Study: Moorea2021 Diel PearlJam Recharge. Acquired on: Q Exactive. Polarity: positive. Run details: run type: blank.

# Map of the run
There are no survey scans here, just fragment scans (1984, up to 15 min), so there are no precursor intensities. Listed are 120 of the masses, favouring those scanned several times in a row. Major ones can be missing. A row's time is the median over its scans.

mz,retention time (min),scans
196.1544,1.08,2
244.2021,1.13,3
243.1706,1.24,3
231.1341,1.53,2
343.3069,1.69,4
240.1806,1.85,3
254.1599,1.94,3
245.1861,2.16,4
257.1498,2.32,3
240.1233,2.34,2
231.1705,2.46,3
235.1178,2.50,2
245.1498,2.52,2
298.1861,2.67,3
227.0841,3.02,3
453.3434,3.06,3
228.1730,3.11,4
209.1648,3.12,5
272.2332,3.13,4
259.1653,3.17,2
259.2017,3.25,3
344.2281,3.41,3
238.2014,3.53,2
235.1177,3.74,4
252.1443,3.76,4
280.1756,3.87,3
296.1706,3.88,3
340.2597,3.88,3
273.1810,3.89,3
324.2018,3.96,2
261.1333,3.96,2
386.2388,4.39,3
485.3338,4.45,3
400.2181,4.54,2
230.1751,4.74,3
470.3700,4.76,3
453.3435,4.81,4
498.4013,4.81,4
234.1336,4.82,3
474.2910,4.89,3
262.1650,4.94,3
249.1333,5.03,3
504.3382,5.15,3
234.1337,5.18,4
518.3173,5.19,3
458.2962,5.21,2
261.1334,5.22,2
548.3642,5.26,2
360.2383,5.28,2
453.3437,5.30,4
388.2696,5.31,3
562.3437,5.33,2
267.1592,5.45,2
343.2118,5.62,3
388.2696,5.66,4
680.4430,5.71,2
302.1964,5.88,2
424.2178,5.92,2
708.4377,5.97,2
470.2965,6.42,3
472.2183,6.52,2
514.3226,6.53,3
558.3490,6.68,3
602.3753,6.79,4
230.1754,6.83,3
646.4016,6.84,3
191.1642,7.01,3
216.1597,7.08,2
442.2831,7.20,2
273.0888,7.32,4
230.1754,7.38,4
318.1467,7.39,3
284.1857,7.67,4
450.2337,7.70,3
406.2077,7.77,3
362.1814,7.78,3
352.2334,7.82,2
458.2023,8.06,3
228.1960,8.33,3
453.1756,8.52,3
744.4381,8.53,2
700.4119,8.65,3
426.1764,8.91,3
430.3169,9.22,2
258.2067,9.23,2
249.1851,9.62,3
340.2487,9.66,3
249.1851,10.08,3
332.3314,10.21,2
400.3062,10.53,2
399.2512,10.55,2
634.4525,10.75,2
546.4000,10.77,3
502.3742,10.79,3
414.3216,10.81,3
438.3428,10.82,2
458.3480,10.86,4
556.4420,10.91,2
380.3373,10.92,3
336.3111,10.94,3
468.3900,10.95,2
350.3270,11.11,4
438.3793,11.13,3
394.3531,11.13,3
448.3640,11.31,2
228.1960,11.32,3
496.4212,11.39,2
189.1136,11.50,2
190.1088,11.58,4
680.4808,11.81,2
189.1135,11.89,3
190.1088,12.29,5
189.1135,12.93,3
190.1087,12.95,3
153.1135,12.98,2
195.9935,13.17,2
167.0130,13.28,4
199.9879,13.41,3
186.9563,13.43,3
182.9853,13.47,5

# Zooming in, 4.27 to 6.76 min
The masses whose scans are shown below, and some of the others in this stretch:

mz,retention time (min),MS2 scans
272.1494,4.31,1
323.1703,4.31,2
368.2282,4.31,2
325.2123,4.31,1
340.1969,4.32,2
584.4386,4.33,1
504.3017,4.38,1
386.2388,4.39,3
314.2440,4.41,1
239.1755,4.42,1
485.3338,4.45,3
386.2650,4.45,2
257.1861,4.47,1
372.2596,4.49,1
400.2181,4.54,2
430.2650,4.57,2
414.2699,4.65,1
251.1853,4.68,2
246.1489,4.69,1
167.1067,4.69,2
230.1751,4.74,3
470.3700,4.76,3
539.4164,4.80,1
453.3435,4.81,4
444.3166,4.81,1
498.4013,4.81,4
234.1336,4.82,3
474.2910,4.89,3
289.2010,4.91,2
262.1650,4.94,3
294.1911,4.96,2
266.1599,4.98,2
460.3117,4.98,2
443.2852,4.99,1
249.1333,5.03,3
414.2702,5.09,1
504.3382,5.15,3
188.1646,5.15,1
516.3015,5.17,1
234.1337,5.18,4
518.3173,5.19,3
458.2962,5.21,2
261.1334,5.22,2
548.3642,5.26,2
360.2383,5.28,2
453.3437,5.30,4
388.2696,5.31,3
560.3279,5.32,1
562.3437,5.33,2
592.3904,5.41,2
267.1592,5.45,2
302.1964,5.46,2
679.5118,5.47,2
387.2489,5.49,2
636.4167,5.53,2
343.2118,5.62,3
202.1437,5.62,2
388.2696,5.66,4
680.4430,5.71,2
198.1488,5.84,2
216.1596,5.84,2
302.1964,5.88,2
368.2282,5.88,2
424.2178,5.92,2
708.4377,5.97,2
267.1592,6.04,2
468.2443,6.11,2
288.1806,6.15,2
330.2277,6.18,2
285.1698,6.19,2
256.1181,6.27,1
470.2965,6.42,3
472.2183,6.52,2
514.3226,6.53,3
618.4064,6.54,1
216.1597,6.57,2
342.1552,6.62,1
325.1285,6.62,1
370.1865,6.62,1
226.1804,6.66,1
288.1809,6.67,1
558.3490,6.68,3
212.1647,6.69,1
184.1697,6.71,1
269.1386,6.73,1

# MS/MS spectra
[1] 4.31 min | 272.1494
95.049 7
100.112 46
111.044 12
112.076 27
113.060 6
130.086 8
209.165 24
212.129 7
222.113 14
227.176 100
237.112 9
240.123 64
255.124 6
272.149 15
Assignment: Likely formula C13H21NO5 ([M+H]+, ion C13H22NO5+).
Assigned peaks:
272.149 C13H22NO5+ precursor
255.124 C13H19O5+
240.123 C12H18NO4+
237.112 C13H17O4+
222.113 C12H16NO3+
212.129 C11H18NO3+
130.086 C6H12NO2+
113.060 C6H9O2+
112.076 C6H10NO+
111.044 C6H7O2+
100.112 C6H14N+
95.049 C6H7O+

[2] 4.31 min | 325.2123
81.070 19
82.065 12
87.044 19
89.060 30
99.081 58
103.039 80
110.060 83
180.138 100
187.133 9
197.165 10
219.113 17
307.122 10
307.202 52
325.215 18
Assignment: Likely formula C17H28N2O4 ([M+H]+, ion C17H29N2O4+).
Assigned peaks:
325.215 C17H29N2O4+ precursor
307.202 C17H27N2O3+
197.165 C11H21N2O+
187.133 C10H19O3+
180.138 C11H18NO+
110.060 C6H8NO+
103.039 C4H7O3+
99.081 C6H11O+
87.044 C4H7O2+
82.065 C5H8N+
81.070 C6H9+

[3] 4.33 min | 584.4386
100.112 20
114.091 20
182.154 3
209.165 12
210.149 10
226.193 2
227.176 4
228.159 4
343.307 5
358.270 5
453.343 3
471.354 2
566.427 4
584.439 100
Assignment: Likely formula C30H57N5O6 ([M+H]+, ion C30H58N5O6+).
Assigned peaks:
584.439 C30H58N5O6+ precursor
566.427 C30H56N5O5+
471.354 C24H47N4O5+
453.343 C24H45N4O4+
358.270 C18H36N3O4+
343.307 C18H39N4O2+
228.159 C12H22NO3+
227.176 C12H23N2O2+
210.149 C12H20NO2+
209.165 C12H21N2O+
182.154 C11H20NO+
114.091 C6H12NO+
100.112 C6H14N+

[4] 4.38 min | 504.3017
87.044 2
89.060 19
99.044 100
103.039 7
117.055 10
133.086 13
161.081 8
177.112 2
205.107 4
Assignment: Likely formula C21H42O12 ([M+NH4]+, ion C21H46NO12+). Likely class: Carboxylic acids and derivatives.
Assigned peaks:
161.081 C7H13O4+
133.086 C6H13O3+
117.055 C5H9O3+
103.039 C4H7O3+
99.044 C5H7O2+
89.060 C4H9O2+
Candidates for C21H42O12 [M+NH4]+, with the chance of each:
0.26 O=C(O)CCOCCOCCOCCOCCOCCOCCOCCOCCOCCO
0.07 O=C(CCOCCOCCOCCOCCOCCOCCOCCOCCO)OCCO (in silico)
0.67 not listed

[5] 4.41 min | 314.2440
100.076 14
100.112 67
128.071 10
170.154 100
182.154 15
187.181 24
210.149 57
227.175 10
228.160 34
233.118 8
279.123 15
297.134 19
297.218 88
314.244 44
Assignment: Likely formula C16H31N3O3 ([M+H]+, ion C16H32N3O3+).
Assigned peaks:
314.244 C16H32N3O3+ precursor
297.218 C16H29N2O3+
228.160 C12H22NO3+
227.175 C12H23N2O2+
210.149 C12H20NO2+
187.181 C10H23N2O+
182.154 C11H20NO+
170.154 C10H20NO+
128.071 C6H10NO2+
100.112 C6H14N+
100.076 C5H10NO+

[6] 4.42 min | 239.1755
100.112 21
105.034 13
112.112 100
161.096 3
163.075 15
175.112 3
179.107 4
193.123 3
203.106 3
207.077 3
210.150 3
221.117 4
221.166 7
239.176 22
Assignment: Likely formula C13H22N2O2 ([M+H]+, ion C13H23N2O2+).
Assigned peaks:
239.176 C13H23N2O2+ precursor
112.112 C7H14N+
105.034 C7H5O+
100.112 C6H14N+

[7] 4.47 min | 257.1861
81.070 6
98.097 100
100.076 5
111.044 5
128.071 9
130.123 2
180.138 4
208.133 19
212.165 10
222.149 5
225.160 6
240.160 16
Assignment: Likely formula C13H24N2O3 ([M+H]+, ion C13H25N2O3+).
Assigned peaks:
240.160 C13H22NO3+
225.160 C12H21N2O2+
222.149 C13H20NO2+
212.165 C12H22NO2+
208.133 C12H18NO2+
180.138 C11H18NO+
128.071 C6H10NO2+
111.044 C6H7O2+
100.076 C5H10NO+
98.097 C6H12N+
81.070 C6H9+

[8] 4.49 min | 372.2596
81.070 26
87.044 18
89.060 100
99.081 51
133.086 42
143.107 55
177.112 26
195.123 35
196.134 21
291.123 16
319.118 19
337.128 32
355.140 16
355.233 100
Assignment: The ion is C16H38NO8+.
Assigned peaks:
355.233 C16H35O8+
196.134 C11H18NO2+
195.123 C8H19O5+
177.112 C8H17O4+
143.107 C8H15O2+
133.086 C6H13O3+
99.081 C6H11O+
89.060 C4H9O2+
87.044 C4H7O2+
81.070 C6H9+

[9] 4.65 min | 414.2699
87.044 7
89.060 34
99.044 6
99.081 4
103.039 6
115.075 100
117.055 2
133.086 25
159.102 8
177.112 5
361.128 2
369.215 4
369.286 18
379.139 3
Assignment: Likely formula C18H36O9 ([M+NH4]+, ion C18H40NO9+).
Assigned peaks:
177.112 C8H17O4+
159.102 C8H15O3+
133.086 C6H13O3+
115.075 C6H11O2+
103.039 C4H7O3+
99.081 C6H11O+
99.044 C5H7O2+
89.060 C4H9O2+
87.044 C4H7O2+
Candidates for C18H36O9 [M+NH4]+, with the chance of each:
0.17 C=COCCOCCOCCOCCOCCOCCOCCOCCO
0.08 CCCC(=O)OCCOCCOCCOCCOCCOCCOCCO
0.04 CC(=O)CCOCCOCCOCCOCCOCCOCCOCCO (in silico)
0.71 not listed

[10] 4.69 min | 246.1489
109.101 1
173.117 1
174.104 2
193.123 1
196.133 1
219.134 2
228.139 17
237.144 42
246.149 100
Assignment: Best ion formula, uncertain: C15H20NO2+. This scan alone may not settle the call.

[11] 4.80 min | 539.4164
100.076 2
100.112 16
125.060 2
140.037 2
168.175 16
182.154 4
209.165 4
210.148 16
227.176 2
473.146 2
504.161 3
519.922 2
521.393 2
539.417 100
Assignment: The ion is C29H55N4O5+.
Assigned peaks:
539.417 C29H55N4O5+ precursor
227.176 C12H23N2O2+
210.148 C12H20NO2+
209.165 C12H21N2O+
182.154 C11H20NO+
168.175 C11H22N+
125.060 C7H9O2+
100.112 C6H14N+
100.076 C5H10NO+

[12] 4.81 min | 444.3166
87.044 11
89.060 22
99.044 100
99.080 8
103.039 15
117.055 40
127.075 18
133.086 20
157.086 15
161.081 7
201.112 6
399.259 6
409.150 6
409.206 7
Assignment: Likely formula C20H42O9 ([M+NH4]+, ion C20H46NO9+).
Assigned peaks:
399.259 C18H39O9+
201.112 C10H17O4+
161.081 C7H13O4+
157.086 C8H13O3+
133.086 C6H13O3+
127.075 C7H11O2+
117.055 C5H9O3+
103.039 C4H7O3+
99.080 C6H11O+
99.044 C5H7O2+
89.060 C4H9O2+
87.044 C4H7O2+

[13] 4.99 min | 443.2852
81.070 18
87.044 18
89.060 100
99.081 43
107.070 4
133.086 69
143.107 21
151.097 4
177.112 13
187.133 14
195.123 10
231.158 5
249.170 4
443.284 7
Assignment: Likely formula C20H42O10 ([M+H]+, ion C20H43O10+).
Assigned peaks:
443.284 C20H43O10+ precursor
231.158 C12H23O4+
195.123 C8H19O5+
187.133 C10H19O3+
177.112 C8H17O4+
151.097 C6H15O4+
143.107 C8H15O2+
133.086 C6H13O3+
107.070 C4H11O3+
99.081 C6H11O+
89.060 C4H9O2+
87.044 C4H7O2+
81.070 C6H9+
Candidates for C20H42O10 [M+H]+, with the chance of each:
0.08 CCC(CO)(COCCOCCOCCO)COCCOCCOCCOCCO (in silico)
0.07 CCC(COCCOCCO)(COCCOCCO)COCCOCCOCCO
0.04 CCC(O)COCCOCCOCCOCCOCCOCCOCCOCCO
0.03 OCCOCCOCCOCCOCCCCC(O)COCCOCCOCCO (in silico)
0.78 not listed

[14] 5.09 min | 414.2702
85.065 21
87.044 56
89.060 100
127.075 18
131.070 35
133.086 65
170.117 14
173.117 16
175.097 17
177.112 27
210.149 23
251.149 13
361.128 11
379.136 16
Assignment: The ion is C18H40NO9+.
Assigned peaks:
251.149 C11H23O6+
210.149 C12H20NO2+
177.112 C8H17O4+
175.097 C8H15O4+
173.117 C9H17O3+
170.117 C9H16NO2+
133.086 C6H13O3+
131.070 C6H11O3+
127.075 C7H11O2+
89.060 C4H9O2+
87.044 C4H7O2+
85.065 C5H9O+

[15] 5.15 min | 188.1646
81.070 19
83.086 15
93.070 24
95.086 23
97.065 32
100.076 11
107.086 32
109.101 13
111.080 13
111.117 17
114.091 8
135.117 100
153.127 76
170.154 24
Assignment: The ion is C10H22NO2+.
Assigned peaks:
170.154 C10H20NO+
153.127 C10H17O+
135.117 C10H15+
114.091 C6H12NO+
111.117 C8H15+
111.080 C7H11O+
109.101 C8H13+
107.086 C8H11+
100.076 C5H10NO+
97.065 C6H9O+
95.086 C7H11+
93.070 C7H9+
83.086 C6H11+
81.070 C6H9+

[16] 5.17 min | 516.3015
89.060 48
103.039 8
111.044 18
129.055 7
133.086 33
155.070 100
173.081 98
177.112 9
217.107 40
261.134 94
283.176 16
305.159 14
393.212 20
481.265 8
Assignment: Likely formula C22H42O12 ([M+NH4]+, ion C22H46NO12+).
Assigned peaks:
481.265 C22H41O11+
283.176 C12H27O7+
261.134 C12H21O6+
217.107 C10H17O5+
177.112 C8H17O4+
173.081 C8H13O4+
155.070 C8H11O3+
133.086 C6H13O3+
129.055 C6H9O3+
111.044 C6H7O2+
103.039 C4H7O3+
89.060 C4H9O2+

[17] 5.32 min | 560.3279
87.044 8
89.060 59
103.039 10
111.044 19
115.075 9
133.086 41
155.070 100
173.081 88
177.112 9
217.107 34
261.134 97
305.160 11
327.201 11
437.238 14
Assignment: Tentatively O=C(O)CCCCC(=O)OCCOCCOCCOCCOCCOCCOCCOCCOCCO or a related isomer (C24H46O13, [M+NH4]+).
Assigned peaks:
327.201 C14H31O8+
305.160 C14H25O7+
261.134 C12H21O6+
217.107 C10H17O5+
177.112 C8H17O4+
173.081 C8H13O4+
155.070 C8H11O3+
133.086 C6H13O3+
115.075 C6H11O2+
111.044 C6H7O2+
103.039 C4H7O3+
89.060 C4H9O2+
87.044 C4H7O2+
Candidates for C24H46O13 [M+NH4]+, with the chance of each:
0.41 O=C(O)CCCCC(=O)OCCOCCOCCOCCOCCOCCOCCOCCOCCO
0.59 not listed

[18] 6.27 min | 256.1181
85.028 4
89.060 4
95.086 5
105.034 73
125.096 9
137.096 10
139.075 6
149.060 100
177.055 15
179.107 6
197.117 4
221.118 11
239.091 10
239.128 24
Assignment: Precursor loses NH3 to 239.091. Formula candidates: C12H18NO5+ 0.86. If C12H18NO5+: peaks explained: 239.091 C12H15O5+, 197.117 C11H17O3+, 179.107 C11H15O2+, 177.055 C10H9O3+, 149.060 C9H9O2+, 139.075 C8H11O2+, 137.096 C9H13O+, 125.096 C8H13O+, 105.034 C7H5O+, 95.086 C7H11+, 89.060 C4H9O2+, 85.028 C4H5O2+. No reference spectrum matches.

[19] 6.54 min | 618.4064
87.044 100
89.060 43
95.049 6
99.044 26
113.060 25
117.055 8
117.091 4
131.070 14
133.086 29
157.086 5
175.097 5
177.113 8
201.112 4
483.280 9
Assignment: Likely formula C28H56O13 ([M+NH4]+, ion C28H60NO13+).
Assigned peaks:
177.113 C8H17O4+
175.097 C8H15O4+
157.086 C8H13O3+
133.086 C6H13O3+
131.070 C6H11O3+
117.091 C6H13O2+
117.055 C5H9O3+
113.060 C6H9O2+
99.044 C5H7O2+
95.049 C6H7O+
89.060 C4H9O2+
87.044 C4H7O2+
Candidates for C28H56O13 [M+NH4]+, with the chance of each:
0.21 CCCCOCCOCCOCCOCCOCCOCCOCCOCCOCCOCCOCCOC(C)=O
0.04 CCCCOCCOCCOCCOCCOCCOCCOCCOCCOCCOCCOCCC(=O)OC
0.75 not listed

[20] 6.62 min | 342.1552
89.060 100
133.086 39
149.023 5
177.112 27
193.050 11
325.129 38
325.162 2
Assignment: Likely formula C16H20O7 ([M+NH4]+, ion C16H24NO7+).
Assigned peaks:
325.129 C16H21O7+
193.050 C10H9O4+
177.112 C8H17O4+
149.023 C8H5O3+
133.086 C6H13O3+
89.060 C4H9O2+
Candidates for C16H20O7 [M+NH4]+, with the chance of each:
0.25 O=C1OCCOCCOCCOCCOC(=O)c2cccc1c2
0.24 O=C1OCCOCCOCCOCCOC(=O)c2ccccc21
0.51 not listed

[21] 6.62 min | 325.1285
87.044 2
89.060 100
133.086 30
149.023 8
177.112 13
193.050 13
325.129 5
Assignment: Elutes with scan 20, and together they fit one molecule, C16H20O7, as [M+NH4]+ there and [M+H]+ here. That would make the ion C16H21O7+.
Assigned peaks:
325.129 C16H21O7+ precursor
193.050 C10H9O4+
177.112 C8H17O4+
149.023 C8H5O3+
133.086 C6H13O3+
89.060 C4H9O2+

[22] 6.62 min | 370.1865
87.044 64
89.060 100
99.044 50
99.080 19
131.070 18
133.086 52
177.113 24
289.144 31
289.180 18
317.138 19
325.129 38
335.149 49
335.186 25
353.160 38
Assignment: Likely formula C18H24O7 ([M+NH4]+, ion C18H28NO7+).
Assigned peaks:
353.160 C18H25O7+
335.149 C18H23O6+
325.129 C16H21O7+
317.138 C18H21O5+
289.144 C17H21O4+
177.113 C8H17O4+
133.086 C6H13O3+
131.070 C6H11O3+
99.080 C6H11O+
99.044 C5H7O2+
89.060 C4H9O2+
87.044 C4H7O2+

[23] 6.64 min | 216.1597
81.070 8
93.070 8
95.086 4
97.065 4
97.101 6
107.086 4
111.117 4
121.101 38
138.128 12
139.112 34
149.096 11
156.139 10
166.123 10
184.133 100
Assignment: Likely formula C11H21NO3 ([M+H]+, ion C11H22NO3+).
Assigned peaks:
184.133 C10H18NO2+
166.123 C10H16NO+
156.139 C9H18NO+
149.096 C10H13O+
139.112 C9H15O+
138.128 C9H16N+
121.101 C9H13+
111.117 C8H15+
107.086 C8H11+
97.101 C7H13+
97.065 C6H9O+
95.086 C7H11+
93.070 C7H9+
81.070 C6H9+

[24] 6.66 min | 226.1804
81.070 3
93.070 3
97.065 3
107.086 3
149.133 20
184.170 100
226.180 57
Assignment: The ion is C13H24NO2+.
Assigned peaks:
226.180 C13H24NO2+ precursor
184.170 C11H22NO+
149.133 C11H17+
Candidates, with the chance of each:
0.42 11-acetamidoundecanoic acid, CC(=O)NCCCCCCCCCCC(=O)O as [M+H-H2O]+
0.04 1-acetyl-azacyclododecan-2-one, CC(=O)N1CCCCCCCCCCC1=O as [M+H]+
0.54 not listed

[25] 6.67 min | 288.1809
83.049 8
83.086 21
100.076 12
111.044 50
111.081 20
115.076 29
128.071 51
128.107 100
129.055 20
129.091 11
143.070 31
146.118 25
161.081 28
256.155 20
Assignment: The ion is C14H26NO5+.
Assigned peaks:
256.155 C13H22NO4+
161.081 C7H13O4+
146.118 C7H16NO2+
143.070 C7H11O3+
129.091 C7H13O2+
129.055 C6H9O3+
128.107 C7H14NO+
128.071 C6H10NO2+
115.076 C6H11O2+
111.081 C7H11O+
111.044 C6H7O2+
100.076 C5H10NO+
83.086 C6H11+
83.049 C5H7O+

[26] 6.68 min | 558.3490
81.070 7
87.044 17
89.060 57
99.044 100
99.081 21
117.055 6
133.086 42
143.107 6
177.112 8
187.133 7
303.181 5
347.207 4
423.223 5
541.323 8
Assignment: Likely formula C25H48O12 ([M+NH4]+, ion C25H52NO12+).
Assigned peaks:
541.323 C25H49O12+
303.181 C15H27O6+
187.133 C10H19O3+
177.112 C8H17O4+
143.107 C8H15O2+
133.086 C6H13O3+
117.055 C5H9O3+
99.081 C6H11O+
99.044 C5H7O2+
89.060 C4H9O2+
87.044 C4H7O2+
81.070 C6H9+

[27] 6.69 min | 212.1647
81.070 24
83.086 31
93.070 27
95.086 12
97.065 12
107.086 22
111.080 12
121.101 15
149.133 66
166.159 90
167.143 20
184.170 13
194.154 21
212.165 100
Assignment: The ion is C12H22NO2+.
Assigned peaks:
212.165 C12H22NO2+ precursor
194.154 C12H20NO+
184.170 C11H22NO+
167.143 C11H19O+
166.159 C11H20N+
149.133 C11H17+
121.101 C9H13+
111.080 C7H11O+
107.086 C8H11+
97.065 C6H9O+
95.086 C7H11+
93.070 C7H9+
83.086 C6H11+
81.070 C6H9+

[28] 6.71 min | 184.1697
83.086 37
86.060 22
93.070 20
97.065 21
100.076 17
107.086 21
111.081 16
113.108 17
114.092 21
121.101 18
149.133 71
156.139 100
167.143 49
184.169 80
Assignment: The ion is C11H22NO+. Possibly formed in the source.
Assigned peaks:
184.169 C11H22NO+ precursor
167.143 C11H19O+
156.139 C9H18NO+
149.133 C11H17+
121.101 C9H13+
114.092 C6H12NO+
111.081 C7H11O+
107.086 C8H11+
100.076 C5H10NO+
97.065 C6H9O+
93.070 C7H9+
86.060 C4H8NO+
83.086 C6H11+

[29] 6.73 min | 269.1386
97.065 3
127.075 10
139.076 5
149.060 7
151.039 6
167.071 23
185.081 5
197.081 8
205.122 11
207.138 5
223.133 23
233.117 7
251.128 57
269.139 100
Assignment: Likely formula C14H20O5 ([M+H]+, ion C14H21O5+).
Assigned peaks:
269.139 C14H21O5+ precursor
251.128 C14H19O4+
233.117 C14H17O3+
223.133 C13H19O3+
207.138 C13H19O2+
205.122 C13H17O2+
197.081 C10H13O4+
185.081 C9H13O4+
167.071 C9H11O3+
151.039 C8H7O3+
149.060 C9H9O2+
139.076 C8H11O2+
127.075 C7H11O2+
97.065 C6H9O+

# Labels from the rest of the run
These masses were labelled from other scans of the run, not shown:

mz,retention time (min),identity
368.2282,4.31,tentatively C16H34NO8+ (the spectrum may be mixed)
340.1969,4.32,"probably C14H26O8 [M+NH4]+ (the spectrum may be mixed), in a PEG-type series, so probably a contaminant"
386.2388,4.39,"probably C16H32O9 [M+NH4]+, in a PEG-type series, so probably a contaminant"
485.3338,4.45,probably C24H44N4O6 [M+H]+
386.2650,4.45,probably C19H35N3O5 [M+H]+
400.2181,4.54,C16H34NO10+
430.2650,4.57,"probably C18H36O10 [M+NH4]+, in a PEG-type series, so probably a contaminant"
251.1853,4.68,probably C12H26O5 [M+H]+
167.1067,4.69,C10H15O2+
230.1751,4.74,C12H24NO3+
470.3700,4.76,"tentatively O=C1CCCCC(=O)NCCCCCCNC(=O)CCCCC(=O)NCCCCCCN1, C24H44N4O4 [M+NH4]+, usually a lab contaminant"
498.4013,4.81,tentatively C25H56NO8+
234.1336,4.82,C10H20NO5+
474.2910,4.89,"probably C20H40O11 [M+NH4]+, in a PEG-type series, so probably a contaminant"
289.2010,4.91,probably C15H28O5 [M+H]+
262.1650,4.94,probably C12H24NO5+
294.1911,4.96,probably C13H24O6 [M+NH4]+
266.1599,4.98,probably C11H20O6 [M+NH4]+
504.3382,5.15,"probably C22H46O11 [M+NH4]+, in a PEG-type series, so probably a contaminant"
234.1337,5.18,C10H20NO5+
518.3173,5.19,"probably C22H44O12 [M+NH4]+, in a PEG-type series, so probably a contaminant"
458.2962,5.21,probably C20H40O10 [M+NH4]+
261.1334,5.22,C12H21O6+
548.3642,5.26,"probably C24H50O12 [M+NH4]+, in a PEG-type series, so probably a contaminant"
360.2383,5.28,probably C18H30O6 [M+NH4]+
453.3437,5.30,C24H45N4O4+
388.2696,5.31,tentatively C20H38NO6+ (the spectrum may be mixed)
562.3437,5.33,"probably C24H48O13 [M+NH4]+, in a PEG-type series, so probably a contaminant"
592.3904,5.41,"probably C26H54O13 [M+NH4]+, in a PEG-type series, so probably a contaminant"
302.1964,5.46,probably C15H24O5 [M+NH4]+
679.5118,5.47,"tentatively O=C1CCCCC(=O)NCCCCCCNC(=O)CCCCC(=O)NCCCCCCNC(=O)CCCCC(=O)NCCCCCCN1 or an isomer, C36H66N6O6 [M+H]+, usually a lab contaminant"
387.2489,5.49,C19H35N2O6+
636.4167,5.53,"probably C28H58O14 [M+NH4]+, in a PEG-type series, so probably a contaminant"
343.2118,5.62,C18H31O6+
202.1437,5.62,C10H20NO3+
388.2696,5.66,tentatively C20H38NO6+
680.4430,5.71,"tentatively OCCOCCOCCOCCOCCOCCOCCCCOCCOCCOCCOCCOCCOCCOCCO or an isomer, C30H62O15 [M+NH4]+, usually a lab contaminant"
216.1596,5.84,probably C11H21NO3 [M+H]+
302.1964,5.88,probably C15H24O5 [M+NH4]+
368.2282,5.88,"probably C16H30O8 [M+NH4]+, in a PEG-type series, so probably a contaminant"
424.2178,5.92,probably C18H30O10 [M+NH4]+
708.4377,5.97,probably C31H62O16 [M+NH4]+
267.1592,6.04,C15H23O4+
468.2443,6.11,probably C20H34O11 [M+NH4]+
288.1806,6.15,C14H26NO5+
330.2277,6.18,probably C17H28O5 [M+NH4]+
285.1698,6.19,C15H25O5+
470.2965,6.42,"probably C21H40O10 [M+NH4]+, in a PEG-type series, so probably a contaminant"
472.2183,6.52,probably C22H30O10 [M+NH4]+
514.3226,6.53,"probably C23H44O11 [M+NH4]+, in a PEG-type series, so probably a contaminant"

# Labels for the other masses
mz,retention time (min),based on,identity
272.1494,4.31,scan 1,probably C13H21NO5 [M+H]+
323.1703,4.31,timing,"probably [M+H]+ of the molecule that gives 340.1969 (C14H26O8), in a PEG-type series, so probably a contaminant"
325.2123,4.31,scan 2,probably C17H28N2O4 [M+H]+
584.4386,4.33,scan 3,probably C30H57N5O6 [M+H]+
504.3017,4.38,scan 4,"probably C21H42O12 [M+NH4]+, in a PEG-type series, so probably a contaminant"
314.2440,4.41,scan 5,probably C16H31N3O3 [M+H]+
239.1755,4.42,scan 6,probably C13H22N2O2 [M+H]+
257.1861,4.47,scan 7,probably C13H24N2O3 [M+H]+
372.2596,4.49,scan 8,"C16H38NO8+, in a PEG-type series, so probably a contaminant"
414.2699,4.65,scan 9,probably C18H36O9 [M+NH4]+
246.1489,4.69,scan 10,tentatively C15H20NO2+
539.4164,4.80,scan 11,C29H55N4O5+
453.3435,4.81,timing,"probably [M+H]+ of the molecule that gives 470.3700 (tentatively O=C1CCCCC(=O)NCCCCCCNC(=O)CCCCC(=O)NCCCCCCN1), usually a lab contaminant"
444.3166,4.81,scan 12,probably C20H42O9 [M+NH4]+
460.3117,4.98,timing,"probably [M+NH4]+ of the molecule that gives 443.2852 (C20H42O10), in a PEG-type series, so probably a contaminant"
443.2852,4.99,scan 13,"probably C20H42O10 [M+H]+, in a PEG-type series, so probably a contaminant"
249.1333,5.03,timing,probably [M+H]+ of the molecule that gives 266.1599 (C11H20O6)
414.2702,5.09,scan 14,C18H40NO9+
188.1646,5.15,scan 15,C10H22NO2+
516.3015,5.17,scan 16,probably C22H42O12 [M+NH4]+
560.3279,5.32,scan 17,"tentatively O=C(O)CCCCC(=O)OCCOCCOCCOCCOCCOCCOCCOCCOCCO or an isomer, C24H46O13 [M+NH4]+, usually a lab contaminant"
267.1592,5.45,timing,probably [M+H-H2O]+ of the molecule that gives 302.1964 (C15H24O5)
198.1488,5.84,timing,probably [M+H-H2O]+ of the molecule that gives 216.1596 (C11H21NO3)
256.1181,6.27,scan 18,no label
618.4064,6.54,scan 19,"probably C28H56O13 [M+NH4]+, in a PEG-type series, so probably a contaminant"
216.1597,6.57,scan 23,probably C11H21NO3 [M+H]+
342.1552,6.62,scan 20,probably C16H20O7 [M+NH4]+
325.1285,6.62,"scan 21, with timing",probably [M+H]+ of the molecule that gives 342.1552 (C16H20O7)
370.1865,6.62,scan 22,probably C18H24O7 [M+NH4]+
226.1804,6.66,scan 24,C13H24NO2+
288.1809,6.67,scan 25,C14H26NO5+
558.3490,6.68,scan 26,"probably C25H48O12 [M+NH4]+, in a PEG-type series, so probably a contaminant"
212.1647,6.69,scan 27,C12H22NO2+
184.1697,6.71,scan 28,C11H22NO+
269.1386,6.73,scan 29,probably C14H20O5 [M+H]+

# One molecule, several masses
- At 4.32 min, 2 masses probably come from one molecule, C14H26O8, in a PEG-type series, so probably a contaminant: 340.1969 [M+NH4]+ and 323.1703 [M+H]+.
- At 4.76 min, 2 masses probably come from one molecule, tentatively O=C1CCCCC(=O)NCCCCCCNC(=O)CCCCC(=O)NCCCCCCN1 (C24H44N4O4), usually a lab contaminant: 470.3700 [M+NH4]+ and 453.3435 [M+H]+.
- At 4.98 min, 2 masses probably come from one molecule, C11H20O6: 266.1599 [M+NH4]+ and 249.1333 [M+H]+.
- At 4.99 min, 2 masses probably come from one molecule, C20H42O10, in a PEG-type series, so probably a contaminant: 443.2852 [M+H]+ and 460.3117 [M+NH4]+.
- At 5.46 min, 2 masses probably come from one molecule, C15H24O5: 302.1964 [M+NH4]+ and 267.1592 [M+H-H2O]+.
- At 5.84 min, 2 masses probably come from one molecule, C11H21NO3: 216.1596 [M+H]+ and 198.1488 [M+H-H2O]+.
- At 6.62 min, 2 masses probably come from one molecule, C16H20O7: 342.1552 [M+NH4]+ and 325.1285 [M+H]+.